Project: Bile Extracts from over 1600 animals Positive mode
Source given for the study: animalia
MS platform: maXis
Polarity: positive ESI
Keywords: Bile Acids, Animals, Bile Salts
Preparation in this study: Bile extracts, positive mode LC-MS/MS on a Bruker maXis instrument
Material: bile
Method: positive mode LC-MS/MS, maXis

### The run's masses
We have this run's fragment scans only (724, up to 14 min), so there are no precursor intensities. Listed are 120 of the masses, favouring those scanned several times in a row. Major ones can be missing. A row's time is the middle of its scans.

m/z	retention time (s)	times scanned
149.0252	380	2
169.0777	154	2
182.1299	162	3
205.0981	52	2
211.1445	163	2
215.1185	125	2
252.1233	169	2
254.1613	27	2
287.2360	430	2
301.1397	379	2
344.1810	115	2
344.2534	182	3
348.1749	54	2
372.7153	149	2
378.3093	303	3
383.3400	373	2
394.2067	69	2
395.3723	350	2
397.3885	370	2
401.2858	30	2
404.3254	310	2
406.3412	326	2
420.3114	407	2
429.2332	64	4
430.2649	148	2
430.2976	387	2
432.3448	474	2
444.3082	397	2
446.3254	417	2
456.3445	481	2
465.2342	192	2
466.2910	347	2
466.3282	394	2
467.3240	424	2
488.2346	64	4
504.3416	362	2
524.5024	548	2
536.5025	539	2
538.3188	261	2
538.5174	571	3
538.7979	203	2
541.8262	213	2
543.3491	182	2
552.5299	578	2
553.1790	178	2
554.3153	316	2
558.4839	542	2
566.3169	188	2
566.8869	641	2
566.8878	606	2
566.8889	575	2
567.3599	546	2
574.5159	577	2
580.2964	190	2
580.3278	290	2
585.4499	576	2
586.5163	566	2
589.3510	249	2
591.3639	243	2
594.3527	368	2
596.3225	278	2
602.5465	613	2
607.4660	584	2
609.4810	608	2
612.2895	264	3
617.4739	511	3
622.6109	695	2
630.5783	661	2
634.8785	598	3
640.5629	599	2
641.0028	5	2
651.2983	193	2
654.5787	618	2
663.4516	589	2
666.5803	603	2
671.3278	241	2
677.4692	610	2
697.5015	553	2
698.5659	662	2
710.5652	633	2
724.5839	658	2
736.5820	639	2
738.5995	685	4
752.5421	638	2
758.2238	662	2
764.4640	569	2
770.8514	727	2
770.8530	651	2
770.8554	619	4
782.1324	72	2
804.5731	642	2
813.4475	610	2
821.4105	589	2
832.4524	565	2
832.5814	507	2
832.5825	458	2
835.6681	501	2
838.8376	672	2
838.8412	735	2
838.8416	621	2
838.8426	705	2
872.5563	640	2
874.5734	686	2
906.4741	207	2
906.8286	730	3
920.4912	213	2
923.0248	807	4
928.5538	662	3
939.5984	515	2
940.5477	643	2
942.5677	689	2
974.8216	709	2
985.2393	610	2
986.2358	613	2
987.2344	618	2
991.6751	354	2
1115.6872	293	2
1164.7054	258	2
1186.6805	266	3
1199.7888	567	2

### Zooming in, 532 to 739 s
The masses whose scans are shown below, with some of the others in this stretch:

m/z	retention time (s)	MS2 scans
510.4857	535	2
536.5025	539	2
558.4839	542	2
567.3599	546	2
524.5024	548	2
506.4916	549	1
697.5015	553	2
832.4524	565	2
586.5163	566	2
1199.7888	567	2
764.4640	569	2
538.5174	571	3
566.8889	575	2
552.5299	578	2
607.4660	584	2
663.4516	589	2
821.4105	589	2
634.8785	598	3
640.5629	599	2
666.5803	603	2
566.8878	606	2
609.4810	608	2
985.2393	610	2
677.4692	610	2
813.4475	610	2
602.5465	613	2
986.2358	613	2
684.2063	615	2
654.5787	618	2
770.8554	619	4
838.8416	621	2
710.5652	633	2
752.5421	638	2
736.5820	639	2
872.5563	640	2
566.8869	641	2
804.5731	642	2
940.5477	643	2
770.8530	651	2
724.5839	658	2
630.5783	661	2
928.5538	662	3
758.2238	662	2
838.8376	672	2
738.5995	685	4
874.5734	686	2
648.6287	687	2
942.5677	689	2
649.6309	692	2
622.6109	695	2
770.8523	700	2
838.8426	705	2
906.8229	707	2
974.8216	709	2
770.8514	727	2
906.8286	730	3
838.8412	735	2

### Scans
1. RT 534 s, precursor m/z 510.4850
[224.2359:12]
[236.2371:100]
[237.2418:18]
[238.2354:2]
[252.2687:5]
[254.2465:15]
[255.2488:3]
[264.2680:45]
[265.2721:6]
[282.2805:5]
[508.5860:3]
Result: Level 3: Cer 32:1;O2 | C32H63NO3 | [M+H]+.
Peak formulas, by exact mass:
  236.2371 C16H30N+
  252.2687 C17H34N+
  264.2680 C18H34N+
  282.2805 C18H36NO+

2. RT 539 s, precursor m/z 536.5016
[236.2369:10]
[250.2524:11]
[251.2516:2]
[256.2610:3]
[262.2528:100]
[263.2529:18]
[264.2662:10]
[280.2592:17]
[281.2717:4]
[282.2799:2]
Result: A weak lead: Cer 34:2;O2, C34H65NO3, [M+H]+. Confidence 0.54.
Peak formulas, by exact mass:
  236.2369 C16H30N+
  250.2524 C17H32N+
  262.2528 C18H32N+

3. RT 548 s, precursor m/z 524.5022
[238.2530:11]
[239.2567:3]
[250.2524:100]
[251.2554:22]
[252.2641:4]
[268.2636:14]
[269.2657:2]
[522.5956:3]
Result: Likely formula C33H65NO3 ([M+H]+, ion C33H66NO3+). Confidence 0.99.
Peak formulas, by exact mass:
  238.2530 C16H32N+
  250.2524 C17H32N+
  268.2636 C17H34NO+

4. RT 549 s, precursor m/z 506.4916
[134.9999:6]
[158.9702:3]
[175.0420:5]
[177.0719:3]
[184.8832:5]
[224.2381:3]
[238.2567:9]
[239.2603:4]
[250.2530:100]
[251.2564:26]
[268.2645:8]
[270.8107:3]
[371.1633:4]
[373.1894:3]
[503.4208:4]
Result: Likely formula C33H65NO3 ([M+H-H2O]+, ion C33H64NO2+). Confidence 0.95.
Peak formulas, by exact mass:
  250.2530 C17H32N+
  268.2645 C17H34NO+

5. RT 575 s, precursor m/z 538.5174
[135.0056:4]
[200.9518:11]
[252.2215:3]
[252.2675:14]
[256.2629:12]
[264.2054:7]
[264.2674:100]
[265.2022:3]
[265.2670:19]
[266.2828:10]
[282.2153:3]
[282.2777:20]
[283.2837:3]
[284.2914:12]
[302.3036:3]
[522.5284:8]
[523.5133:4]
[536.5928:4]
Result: Lipid: Cer 18:1;O2/16:0 (C34H67NO3, [M+H]+). Double-bond positions are not determined.
Peak formulas, by exact mass:
  256.2629 C16H34NO+

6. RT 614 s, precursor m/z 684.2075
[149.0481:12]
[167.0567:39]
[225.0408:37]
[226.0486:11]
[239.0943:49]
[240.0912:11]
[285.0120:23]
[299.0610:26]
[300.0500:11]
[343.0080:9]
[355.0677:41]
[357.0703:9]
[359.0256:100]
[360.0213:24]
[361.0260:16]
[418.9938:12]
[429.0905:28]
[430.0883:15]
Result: Reads as siloxane background ion. Confidence 0.95.

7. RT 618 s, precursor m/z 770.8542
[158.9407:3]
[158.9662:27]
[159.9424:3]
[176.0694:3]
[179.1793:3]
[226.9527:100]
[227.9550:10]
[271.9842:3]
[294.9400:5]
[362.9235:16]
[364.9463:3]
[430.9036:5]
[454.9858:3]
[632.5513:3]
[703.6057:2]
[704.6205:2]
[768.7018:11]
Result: Reads as salt cluster ion. Confidence 0.90.

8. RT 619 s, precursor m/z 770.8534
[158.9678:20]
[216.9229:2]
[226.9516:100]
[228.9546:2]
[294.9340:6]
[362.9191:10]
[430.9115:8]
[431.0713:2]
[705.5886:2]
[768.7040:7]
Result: Reads as salt cluster ion. Confidence 0.90.

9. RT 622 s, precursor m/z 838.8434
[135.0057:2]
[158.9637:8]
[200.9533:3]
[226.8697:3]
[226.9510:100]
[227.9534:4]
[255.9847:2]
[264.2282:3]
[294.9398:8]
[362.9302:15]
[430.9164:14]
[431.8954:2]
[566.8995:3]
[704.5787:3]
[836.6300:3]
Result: Reads as salt cluster ion. Confidence 0.89.

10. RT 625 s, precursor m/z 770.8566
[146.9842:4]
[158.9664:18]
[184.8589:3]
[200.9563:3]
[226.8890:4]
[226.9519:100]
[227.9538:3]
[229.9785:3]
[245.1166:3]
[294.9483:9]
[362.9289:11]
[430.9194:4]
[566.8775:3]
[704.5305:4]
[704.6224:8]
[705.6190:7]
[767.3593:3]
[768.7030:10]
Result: Reads as salt cluster ion. Confidence 0.90.

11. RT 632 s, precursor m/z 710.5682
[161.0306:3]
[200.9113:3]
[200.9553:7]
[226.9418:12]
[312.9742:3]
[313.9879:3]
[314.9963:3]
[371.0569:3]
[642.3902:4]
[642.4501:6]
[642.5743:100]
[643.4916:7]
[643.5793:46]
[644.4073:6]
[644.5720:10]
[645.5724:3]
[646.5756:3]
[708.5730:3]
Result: Best ion formula, uncertain: C43H77NNaO5+. Another ion of the same compound would help confirm this.

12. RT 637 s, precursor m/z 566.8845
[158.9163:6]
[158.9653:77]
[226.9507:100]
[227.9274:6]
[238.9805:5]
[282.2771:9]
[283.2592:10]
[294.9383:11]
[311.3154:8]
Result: Reads as salt cluster ion. Confidence 0.80.

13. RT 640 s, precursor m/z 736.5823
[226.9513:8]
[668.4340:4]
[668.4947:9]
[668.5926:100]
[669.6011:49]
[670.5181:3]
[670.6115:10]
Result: Best ion formula, uncertain: C45H79NNaO5+. Another ion of the same compound would help confirm this.

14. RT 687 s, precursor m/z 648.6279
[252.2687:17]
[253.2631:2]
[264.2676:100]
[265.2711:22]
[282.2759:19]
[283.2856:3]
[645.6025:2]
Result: Composition C42H82NO3+; not identified further. A better scan would help confirm this.

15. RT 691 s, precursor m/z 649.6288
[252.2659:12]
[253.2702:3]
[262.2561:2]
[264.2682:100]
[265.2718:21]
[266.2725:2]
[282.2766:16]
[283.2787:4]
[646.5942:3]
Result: A weak lead: Cer 42:2;O2, C42H81NO3, [M+H]+. The selected precursor is its M+1 isotope peak. Confidence 0.56.

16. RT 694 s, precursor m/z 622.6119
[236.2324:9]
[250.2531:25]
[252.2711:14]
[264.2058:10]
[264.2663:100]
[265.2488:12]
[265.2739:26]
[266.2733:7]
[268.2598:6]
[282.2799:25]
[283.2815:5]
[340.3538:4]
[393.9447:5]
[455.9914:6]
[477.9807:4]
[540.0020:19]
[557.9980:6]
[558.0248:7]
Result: Composition C40H80NO3+; not identified further. A better scan would help confirm this.

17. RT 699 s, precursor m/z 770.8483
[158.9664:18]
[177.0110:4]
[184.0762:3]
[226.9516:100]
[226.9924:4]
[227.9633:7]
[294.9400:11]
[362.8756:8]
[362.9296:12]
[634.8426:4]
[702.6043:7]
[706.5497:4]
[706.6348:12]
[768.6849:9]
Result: Reads as salt cluster ion. Confidence 0.90.

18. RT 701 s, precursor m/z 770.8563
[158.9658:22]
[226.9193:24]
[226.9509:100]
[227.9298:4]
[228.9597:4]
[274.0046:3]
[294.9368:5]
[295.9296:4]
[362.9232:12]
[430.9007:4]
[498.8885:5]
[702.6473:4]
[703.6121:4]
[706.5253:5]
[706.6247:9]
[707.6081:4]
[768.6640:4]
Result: Reads as salt cluster ion. Confidence 0.90.

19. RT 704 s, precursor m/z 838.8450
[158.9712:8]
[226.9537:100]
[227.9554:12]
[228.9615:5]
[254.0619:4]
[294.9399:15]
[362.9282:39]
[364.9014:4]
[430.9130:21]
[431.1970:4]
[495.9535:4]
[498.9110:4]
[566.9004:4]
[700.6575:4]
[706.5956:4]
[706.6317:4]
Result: Likely salt cluster ion: C12H8O20F6Na11+. Confidence 0.89.

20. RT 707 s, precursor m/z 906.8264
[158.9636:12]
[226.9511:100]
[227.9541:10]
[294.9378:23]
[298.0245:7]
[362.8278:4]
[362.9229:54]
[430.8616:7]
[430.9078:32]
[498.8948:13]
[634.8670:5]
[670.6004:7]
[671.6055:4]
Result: Reads as salt cluster ion. A better scan would help confirm this. Confidence 0.88.

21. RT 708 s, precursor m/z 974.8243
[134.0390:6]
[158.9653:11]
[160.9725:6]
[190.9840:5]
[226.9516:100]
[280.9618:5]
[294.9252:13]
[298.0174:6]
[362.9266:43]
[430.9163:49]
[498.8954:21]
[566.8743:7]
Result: Likely salt cluster ion: C14H14O28Na15+. Confidence 0.65.

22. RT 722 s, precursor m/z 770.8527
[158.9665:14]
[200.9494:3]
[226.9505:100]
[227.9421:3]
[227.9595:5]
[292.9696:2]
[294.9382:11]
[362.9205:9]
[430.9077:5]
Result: Reads as salt cluster ion. Confidence 0.90.

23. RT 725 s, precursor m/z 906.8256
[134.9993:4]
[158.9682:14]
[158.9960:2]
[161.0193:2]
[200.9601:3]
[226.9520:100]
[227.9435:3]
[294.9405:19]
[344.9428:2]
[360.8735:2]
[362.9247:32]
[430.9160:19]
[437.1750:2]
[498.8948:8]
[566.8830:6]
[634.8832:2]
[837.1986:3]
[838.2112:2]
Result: Reads as salt cluster ion. Confidence 0.90.

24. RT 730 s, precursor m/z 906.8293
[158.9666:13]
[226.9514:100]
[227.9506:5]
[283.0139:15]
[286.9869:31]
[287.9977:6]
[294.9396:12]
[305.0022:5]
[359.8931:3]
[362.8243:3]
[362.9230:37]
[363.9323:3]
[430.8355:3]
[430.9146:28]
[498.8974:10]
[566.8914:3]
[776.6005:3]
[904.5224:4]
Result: Reads as salt cluster ion. Confidence 0.90.

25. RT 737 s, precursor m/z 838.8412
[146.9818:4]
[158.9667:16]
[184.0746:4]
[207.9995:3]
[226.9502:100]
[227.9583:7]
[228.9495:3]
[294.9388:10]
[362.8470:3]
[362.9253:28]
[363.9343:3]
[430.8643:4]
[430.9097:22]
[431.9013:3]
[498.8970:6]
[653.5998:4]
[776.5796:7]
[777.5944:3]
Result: Reads as salt cluster ion. Confidence 0.89.

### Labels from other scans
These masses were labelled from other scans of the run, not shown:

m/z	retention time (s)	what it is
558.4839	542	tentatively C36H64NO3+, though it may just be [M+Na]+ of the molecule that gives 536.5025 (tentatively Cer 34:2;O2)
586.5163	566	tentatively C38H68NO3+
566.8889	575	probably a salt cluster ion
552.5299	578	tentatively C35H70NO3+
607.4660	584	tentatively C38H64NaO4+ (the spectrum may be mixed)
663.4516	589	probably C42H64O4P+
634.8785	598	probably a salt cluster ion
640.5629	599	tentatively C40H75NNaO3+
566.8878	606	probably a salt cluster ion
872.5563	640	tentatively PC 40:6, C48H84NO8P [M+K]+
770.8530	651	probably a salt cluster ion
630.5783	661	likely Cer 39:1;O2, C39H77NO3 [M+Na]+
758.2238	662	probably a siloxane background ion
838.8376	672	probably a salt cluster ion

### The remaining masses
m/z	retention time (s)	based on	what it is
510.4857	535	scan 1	Cer 32:1;O2, C32H63NO3 [M+H]+
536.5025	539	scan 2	tentatively Cer 34:2;O2, C34H65NO3 [M+H]+
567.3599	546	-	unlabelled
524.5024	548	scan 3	probably C33H65NO3 [M+H]+
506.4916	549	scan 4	probably C33H65NO3 [M+H-H2O]+
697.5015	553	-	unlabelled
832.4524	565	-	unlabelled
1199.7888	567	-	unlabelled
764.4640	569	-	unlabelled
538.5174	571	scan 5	Cer 18:1;O2/16:0, C34H67NO3 [M+H]+
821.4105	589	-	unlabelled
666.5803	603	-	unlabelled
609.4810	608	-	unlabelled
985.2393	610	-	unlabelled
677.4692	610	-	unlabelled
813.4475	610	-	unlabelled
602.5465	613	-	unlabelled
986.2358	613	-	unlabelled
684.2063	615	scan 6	probably a siloxane background ion
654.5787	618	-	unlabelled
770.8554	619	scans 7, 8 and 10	probably a salt cluster ion
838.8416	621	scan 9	probably a salt cluster ion
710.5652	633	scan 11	tentatively C43H77NNaO5+
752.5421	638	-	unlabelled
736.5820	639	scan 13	tentatively C45H79NNaO5+
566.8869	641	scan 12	probably a salt cluster ion
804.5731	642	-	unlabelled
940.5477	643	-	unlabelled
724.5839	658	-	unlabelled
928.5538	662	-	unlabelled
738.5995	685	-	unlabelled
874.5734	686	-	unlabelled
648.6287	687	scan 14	probably C42H82NO3+
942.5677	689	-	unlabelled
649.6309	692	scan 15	perhaps an isotope peak of C42H82NO3+
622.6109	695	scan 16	probably C40H80NO3+
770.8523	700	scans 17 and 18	probably a salt cluster ion
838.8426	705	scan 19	probably a salt cluster ion
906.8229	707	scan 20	probably a salt cluster ion
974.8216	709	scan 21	probably a salt cluster ion
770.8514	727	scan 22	probably a salt cluster ion
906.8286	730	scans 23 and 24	probably a salt cluster ion
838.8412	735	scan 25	probably a salt cluster ion